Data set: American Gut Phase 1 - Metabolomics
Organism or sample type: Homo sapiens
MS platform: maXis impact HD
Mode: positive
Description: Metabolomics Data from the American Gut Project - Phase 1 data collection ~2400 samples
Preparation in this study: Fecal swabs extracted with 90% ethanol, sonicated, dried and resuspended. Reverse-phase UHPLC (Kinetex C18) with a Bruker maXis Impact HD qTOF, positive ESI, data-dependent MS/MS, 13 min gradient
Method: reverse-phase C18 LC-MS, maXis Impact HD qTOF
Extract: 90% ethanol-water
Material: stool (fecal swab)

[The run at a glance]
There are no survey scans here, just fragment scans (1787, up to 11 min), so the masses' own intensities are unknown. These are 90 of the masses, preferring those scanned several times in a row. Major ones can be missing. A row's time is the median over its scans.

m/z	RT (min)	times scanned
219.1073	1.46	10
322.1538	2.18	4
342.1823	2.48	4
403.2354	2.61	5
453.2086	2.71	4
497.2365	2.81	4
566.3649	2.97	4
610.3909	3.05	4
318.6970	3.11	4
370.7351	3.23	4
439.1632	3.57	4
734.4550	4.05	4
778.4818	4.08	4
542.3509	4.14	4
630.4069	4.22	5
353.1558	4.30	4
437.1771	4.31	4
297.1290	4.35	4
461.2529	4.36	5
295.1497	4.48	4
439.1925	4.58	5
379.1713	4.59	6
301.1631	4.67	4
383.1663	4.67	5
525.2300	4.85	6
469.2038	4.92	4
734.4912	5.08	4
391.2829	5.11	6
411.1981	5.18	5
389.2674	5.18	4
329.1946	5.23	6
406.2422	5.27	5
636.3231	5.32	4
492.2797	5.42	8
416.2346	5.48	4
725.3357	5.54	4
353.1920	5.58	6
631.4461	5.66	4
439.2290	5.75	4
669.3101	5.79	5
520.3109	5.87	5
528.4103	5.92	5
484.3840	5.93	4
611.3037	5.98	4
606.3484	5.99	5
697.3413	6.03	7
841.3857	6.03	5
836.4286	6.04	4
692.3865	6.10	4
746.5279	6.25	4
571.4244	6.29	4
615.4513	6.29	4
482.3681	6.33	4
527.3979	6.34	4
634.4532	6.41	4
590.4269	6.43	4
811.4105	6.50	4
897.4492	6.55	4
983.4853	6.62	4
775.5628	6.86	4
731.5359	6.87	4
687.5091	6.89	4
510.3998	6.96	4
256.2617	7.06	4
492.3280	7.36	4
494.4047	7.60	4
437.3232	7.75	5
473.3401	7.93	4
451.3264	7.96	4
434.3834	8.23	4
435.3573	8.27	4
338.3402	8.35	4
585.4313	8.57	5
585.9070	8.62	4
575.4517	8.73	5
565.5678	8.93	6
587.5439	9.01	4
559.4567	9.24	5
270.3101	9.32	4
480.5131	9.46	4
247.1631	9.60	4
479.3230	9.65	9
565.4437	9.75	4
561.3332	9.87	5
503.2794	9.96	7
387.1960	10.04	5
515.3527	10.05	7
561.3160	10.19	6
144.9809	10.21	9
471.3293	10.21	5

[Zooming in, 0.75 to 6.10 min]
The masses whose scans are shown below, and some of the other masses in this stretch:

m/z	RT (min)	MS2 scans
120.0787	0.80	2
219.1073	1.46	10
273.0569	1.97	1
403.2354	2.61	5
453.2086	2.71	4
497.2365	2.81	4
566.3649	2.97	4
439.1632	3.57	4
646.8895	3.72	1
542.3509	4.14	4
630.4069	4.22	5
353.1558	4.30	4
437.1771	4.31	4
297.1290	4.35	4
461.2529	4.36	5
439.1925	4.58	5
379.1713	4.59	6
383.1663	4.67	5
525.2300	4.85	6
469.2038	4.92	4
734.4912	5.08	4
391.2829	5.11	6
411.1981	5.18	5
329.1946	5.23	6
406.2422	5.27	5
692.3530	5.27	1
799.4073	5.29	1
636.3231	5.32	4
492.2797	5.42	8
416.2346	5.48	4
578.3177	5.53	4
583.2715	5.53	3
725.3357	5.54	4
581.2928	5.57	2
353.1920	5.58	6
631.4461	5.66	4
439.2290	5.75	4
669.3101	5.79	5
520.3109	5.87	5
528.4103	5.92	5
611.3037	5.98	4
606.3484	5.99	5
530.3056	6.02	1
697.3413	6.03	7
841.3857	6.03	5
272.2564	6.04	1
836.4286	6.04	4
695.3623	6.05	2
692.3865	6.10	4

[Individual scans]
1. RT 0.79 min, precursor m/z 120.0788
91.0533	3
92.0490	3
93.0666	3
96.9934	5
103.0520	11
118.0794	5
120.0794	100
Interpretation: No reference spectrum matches. Formula: undetermined. Neutral losses: NH3 to 103.0520, HCN to 93.0666. Fragments with one fitting formula: 92.0490 C6H6N+, 91.0533 C7H7+.

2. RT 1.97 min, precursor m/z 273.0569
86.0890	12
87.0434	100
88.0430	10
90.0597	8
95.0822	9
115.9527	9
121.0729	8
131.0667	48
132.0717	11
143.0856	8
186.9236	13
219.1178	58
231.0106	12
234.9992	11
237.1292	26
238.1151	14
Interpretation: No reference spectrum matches. Formula: undetermined. Neutral losses: C3H6 to 231.0106. Fragments with one fitting formula: 143.0856 C11H11+, 87.0434 C4H7O2+.

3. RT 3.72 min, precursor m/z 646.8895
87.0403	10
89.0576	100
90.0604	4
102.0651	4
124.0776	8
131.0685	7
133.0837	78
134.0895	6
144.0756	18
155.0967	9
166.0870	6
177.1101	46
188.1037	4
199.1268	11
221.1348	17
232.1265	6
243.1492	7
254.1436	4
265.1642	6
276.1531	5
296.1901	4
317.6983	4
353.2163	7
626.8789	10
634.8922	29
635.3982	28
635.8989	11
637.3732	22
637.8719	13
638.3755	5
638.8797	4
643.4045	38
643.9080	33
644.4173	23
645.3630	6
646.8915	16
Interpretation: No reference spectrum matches. Formula: undetermined. Fragments with one fitting formula: 166.0870 C9H12NO2+, 144.0756 C5H10N3O2+.

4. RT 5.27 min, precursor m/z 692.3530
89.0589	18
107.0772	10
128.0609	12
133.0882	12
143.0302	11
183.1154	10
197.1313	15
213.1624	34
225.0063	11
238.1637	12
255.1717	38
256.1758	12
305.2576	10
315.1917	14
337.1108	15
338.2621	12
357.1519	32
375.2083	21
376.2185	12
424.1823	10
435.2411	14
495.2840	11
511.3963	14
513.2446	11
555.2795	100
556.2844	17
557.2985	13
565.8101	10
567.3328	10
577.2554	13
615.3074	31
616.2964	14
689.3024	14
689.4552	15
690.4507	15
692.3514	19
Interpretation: Best ion formula, uncertain: C32H54NO15+. This ion alone may not settle the call.
Annotated peaks:
692.3514 precursor
616.2964 C29H46NO13+ loss of C3H8O2
557.2985 C31H43NO8+•
555.2795 C28H43O11+
513.2446 C29H37O8+
495.2840 C26H41NO8+•
424.1823 C17H30NO11+
376.2185 C29H28+•
375.2083 C29H27+
357.1519 C17H25O8+
337.1108 C13H21O10+
238.1637 C10H24NO5+
213.1624 C16H21+
197.1313 C15H17+
183.1154 C14H15+
128.0609 C10H8+•
89.0589 C4H9O2+

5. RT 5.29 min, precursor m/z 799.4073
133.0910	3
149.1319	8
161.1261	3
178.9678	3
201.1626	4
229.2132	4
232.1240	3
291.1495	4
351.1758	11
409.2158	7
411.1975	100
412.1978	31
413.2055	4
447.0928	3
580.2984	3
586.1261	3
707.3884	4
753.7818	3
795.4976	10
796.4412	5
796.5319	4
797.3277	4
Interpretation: Best ion formula, uncertain: C38H64NaO16+. This ion alone may not settle the call.
Annotated peaks:
411.1975 C19H32NaO8+
409.2158 C29H29O2+
149.1319 C11H17+

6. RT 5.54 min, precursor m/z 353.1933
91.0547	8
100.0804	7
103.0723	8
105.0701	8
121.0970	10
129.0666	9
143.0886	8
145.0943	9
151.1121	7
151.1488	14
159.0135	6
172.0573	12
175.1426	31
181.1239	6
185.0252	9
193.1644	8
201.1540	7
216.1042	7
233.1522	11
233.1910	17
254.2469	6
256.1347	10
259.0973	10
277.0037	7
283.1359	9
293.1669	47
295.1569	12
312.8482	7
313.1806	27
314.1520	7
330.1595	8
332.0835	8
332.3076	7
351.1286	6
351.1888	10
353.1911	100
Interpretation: Ion formula C17H30NaO6+; adduct and structure open. This scan alone may not settle the call.

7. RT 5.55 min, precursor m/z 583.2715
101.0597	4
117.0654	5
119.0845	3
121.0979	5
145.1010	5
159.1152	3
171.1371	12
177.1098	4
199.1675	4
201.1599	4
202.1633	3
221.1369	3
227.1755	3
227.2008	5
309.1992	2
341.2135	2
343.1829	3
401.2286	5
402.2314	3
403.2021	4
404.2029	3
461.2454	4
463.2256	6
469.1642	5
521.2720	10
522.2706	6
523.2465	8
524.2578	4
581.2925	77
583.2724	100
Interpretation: Best ion formula, uncertain: C27H44NaO12+. This scan alone may not settle the call.

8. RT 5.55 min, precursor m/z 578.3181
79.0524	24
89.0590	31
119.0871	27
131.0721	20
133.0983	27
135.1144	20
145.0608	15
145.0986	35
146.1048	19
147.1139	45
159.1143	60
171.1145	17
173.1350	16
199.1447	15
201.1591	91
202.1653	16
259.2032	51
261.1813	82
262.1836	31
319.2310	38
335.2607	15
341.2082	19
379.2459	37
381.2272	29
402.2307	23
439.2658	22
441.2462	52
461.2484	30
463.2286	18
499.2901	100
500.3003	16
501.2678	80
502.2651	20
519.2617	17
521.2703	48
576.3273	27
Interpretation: Best ion formula, uncertain: C27H48NO12+. This scan alone may not settle the call.

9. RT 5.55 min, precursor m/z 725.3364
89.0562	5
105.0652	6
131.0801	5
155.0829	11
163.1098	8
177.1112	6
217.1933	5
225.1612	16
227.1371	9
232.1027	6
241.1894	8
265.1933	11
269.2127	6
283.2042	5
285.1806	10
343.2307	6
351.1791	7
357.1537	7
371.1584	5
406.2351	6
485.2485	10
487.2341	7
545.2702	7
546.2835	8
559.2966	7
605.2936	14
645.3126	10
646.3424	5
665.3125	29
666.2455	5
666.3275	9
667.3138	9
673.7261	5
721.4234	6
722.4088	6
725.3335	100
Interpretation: Best ion formula, uncertain: C34H54NaO15+. This scan alone may not settle the call.
Annotated peaks:
725.3335 precursor
666.3275 C34H50O13+•
665.3125 C32H50NaO13+ loss of C2H4O2
645.3126 C31H49O14+ loss of C3H5NaO
559.2966 C24H47O14+
545.2702 C28H42NaO9+
485.2485 C26H38NaO7+
406.2351 C23H34O6+•
357.1537 C17H25O8+
285.1806 C17H26NaO2+
163.1098 C9H16NaO+

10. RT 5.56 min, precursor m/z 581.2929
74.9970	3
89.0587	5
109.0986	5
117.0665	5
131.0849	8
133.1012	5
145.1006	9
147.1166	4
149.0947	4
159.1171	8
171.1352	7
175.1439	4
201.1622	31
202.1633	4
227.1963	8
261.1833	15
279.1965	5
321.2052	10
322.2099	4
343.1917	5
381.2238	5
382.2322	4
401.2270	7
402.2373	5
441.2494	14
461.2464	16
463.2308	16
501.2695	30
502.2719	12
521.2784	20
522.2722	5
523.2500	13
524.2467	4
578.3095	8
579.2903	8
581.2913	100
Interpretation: Best ion formula, uncertain: C28H46NaO11+. This scan alone may not settle the call.
Annotated peaks:
581.2913 precursor
501.2695 C25H41O10+ loss of C3H5NaO
441.2494 C23H37O8+
402.2373 C22H35NaO5+•
401.2270 C22H34NaO5+
381.2238 C19H34NaO6+
321.2052 C19H29O4+
279.1965 C17H27O3+
159.1171 C12H15+
147.1166 C11H15+
145.1006 C11H13+
133.1012 C10H13+
131.0849 C10H11+
89.0587 C4H9O2+

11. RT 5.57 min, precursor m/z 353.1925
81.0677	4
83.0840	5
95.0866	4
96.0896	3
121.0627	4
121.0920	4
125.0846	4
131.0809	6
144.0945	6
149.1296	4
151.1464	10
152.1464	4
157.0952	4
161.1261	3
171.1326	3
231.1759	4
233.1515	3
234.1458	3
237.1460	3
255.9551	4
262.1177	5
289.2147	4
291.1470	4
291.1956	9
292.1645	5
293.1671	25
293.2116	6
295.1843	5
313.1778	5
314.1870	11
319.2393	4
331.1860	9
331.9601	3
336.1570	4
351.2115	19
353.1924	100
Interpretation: Ion formula C17H30NaO6+; adduct and structure open. This scan alone may not settle the call.

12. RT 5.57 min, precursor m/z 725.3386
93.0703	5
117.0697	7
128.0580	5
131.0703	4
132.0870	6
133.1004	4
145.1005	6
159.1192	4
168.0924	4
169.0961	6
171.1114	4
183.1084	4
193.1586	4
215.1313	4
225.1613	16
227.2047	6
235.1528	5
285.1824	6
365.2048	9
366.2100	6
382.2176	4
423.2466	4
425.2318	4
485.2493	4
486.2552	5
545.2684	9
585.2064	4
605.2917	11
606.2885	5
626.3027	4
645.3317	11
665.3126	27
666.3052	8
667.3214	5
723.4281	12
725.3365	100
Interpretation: Best ion formula, uncertain: C34H54NaO15+. This scan alone may not settle the call.
Annotated peaks:
725.3365 precursor
665.3126 C32H50NaO13+ loss of C2H4O2
606.2885 C28H46O14+•
545.2684 C28H42NaO9+
486.2552 C26H39NaO7+•
485.2493 C26H38NaO7+
285.1824 C17H26NaO2+
235.1528 C11H23O5+
193.1586 C13H21O+
168.0924 C13H12+•
145.1005 C11H13+
133.1004 C10H13+
131.0703 C6H11O3+
117.0697 C9H9+
93.0703 C7H9+

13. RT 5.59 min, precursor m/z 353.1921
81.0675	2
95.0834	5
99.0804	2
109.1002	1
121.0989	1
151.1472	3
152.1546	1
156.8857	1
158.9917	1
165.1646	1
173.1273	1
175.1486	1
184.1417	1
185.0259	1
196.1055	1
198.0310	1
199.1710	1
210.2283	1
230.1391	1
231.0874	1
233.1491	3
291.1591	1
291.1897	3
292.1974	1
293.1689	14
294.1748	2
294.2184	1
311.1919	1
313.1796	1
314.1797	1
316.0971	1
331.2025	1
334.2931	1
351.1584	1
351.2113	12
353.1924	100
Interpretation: Best ion formula, uncertain: C17H30NaO6+. This scan alone may not settle the call.

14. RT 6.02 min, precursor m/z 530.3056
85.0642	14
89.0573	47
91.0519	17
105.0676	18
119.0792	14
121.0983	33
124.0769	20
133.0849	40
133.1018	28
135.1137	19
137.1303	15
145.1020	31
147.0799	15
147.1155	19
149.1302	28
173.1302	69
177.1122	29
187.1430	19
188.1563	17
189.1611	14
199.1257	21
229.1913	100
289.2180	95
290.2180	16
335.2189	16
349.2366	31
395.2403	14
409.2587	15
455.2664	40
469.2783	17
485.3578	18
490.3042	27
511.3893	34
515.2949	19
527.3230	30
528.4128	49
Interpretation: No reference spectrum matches. Formula: undetermined. Fragments with one fitting formula: 133.1018 C10H13+.

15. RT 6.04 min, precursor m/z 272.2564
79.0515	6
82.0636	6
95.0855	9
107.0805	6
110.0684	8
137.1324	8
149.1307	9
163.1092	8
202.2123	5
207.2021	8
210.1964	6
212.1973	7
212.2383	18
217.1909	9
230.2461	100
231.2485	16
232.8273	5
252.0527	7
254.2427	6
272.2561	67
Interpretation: Ion formula C16H34NO2+; adduct and structure open. This scan alone may not settle the call.
Structure candidates for C16H33NO2 [M+H]+, most likely first:
N-dodecyl-N-(2-hydroxyethyl)acetamide, CCCCCCCCCCCCN(CCO)C(C)=O, p=0.12
none of these, p=0.88
Annotated peaks:
272.2561 precursor
230.2461 C14H32NO+ loss of C2H2O
137.1324 C10H17+
95.0855 C7H11+

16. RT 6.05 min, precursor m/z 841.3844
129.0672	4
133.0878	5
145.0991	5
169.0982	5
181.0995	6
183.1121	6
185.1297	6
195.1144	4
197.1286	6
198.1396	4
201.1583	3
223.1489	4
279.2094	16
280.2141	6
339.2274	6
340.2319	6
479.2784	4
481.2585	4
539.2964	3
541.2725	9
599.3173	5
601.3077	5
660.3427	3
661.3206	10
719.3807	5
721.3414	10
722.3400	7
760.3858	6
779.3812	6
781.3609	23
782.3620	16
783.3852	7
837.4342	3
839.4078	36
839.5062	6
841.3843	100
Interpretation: Best ion formula, uncertain: C39H62NaO18+. This ion alone may not settle the call.
Annotated peaks:
841.3843 precursor
781.3609 C37H58NaO16+ loss of C2H4O2
779.3812 C38H60NaO15+ loss of CH2O3
661.3206 C33H50NaO12+
601.3077 C26H49O15+
599.3173 C32H48NaO9+
539.2964 C30H44NaO7+
481.2585 C20H42NaO11+
479.2784 C28H40NaO5+
339.2274 C21H32NaO2+
223.1489 C17H19+

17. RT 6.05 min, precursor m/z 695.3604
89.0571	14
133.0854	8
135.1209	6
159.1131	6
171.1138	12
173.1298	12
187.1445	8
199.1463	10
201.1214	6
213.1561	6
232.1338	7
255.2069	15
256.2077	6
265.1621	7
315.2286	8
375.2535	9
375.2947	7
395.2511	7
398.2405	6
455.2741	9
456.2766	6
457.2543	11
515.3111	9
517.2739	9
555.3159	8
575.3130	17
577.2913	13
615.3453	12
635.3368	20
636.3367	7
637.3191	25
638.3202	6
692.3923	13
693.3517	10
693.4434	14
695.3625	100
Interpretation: Best ion formula, uncertain: C34H56NaO13+. This scan alone may not settle the call.
Annotated peaks:
695.3625 precursor
635.3368 C32H52NaO11+ loss of C2H4O2
615.3453 C33H52NaO9+ loss of CH4O4
517.2739 C27H42NaO8+
457.2543 C25H38NaO6+
455.2741 C26H40NaO5+
398.2405 C23H35NaO4+•
375.2535 C23H35O4+
315.2286 C19H32NaO2+

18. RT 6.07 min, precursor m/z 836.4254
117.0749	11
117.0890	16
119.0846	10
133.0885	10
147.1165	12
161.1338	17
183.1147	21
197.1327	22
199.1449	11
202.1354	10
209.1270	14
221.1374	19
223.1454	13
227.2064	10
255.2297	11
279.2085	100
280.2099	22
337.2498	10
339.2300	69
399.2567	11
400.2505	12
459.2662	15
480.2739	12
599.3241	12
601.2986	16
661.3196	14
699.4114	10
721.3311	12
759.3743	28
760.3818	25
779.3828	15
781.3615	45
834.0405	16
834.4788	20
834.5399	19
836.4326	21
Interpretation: Best ion formula, uncertain: C39H66NO18+. This scan alone may not settle the call.
Annotated peaks:
836.4326 precursor
760.3818 C37H60O16+•
759.3743 C37H59O16+ loss of C2H7NO2
721.3311 C36H51NO14+•
699.4114 C33H63O15+
599.3241 C27H51O14+
480.2739 C26H40O8+•
459.2662 C34H35O+
399.2567 C18H39O9+
339.2300 C23H31O2+
337.2498 C24H33O+
279.2085 C21H27+
221.1374 C10H21O5+
202.1354 C14H18O+•
197.1327 C15H17+
147.1165 C11H15+
119.0846 C9H11+

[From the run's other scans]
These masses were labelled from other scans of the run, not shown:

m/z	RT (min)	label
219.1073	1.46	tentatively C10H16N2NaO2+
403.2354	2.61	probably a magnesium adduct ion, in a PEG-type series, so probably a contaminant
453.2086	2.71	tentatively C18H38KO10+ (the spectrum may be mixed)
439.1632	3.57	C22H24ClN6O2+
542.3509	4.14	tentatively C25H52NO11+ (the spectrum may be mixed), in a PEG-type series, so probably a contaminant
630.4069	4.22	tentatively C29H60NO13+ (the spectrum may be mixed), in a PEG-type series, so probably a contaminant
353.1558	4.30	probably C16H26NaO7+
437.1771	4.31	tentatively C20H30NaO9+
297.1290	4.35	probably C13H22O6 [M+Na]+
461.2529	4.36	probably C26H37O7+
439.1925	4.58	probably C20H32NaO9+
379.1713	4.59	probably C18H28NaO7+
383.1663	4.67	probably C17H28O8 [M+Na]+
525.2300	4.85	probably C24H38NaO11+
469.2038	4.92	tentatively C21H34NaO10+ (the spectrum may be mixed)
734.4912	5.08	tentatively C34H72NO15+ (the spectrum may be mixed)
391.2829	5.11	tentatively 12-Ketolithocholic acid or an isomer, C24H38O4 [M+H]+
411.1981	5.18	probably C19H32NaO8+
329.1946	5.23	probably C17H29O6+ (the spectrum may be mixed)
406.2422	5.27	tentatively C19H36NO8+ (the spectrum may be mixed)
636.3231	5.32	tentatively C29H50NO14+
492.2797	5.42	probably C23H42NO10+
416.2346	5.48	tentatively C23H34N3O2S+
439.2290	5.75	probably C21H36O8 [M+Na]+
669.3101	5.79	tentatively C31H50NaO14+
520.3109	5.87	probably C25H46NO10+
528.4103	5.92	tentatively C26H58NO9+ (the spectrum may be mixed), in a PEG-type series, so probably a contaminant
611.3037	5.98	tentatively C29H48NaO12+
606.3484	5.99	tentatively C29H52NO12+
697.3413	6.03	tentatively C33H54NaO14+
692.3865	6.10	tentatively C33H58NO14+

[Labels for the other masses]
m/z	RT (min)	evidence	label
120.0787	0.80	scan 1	not assigned
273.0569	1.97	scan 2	not assigned
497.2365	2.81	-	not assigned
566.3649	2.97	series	likely an ethoxylated polymer, in a series 44.026 Da apart in neutral mass
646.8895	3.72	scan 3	not assigned
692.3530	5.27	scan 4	tentatively C32H54NO15+
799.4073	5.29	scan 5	tentatively C38H64NaO16+
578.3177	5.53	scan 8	tentatively C27H48NO12+
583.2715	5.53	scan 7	tentatively C27H44NaO12+
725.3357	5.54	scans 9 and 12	tentatively C34H54NaO15+
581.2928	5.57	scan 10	tentatively C28H46NaO11+
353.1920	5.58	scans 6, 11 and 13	probably C17H30NaO6+
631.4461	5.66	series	likely an ethoxylated polymer, in a series 44.026 Da apart in neutral mass
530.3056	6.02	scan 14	not assigned
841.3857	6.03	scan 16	tentatively C39H62NaO18+
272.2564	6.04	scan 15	probably C16H34NO2+
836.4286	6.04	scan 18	tentatively C39H66NO18+
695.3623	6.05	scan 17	tentatively C34H56NaO13+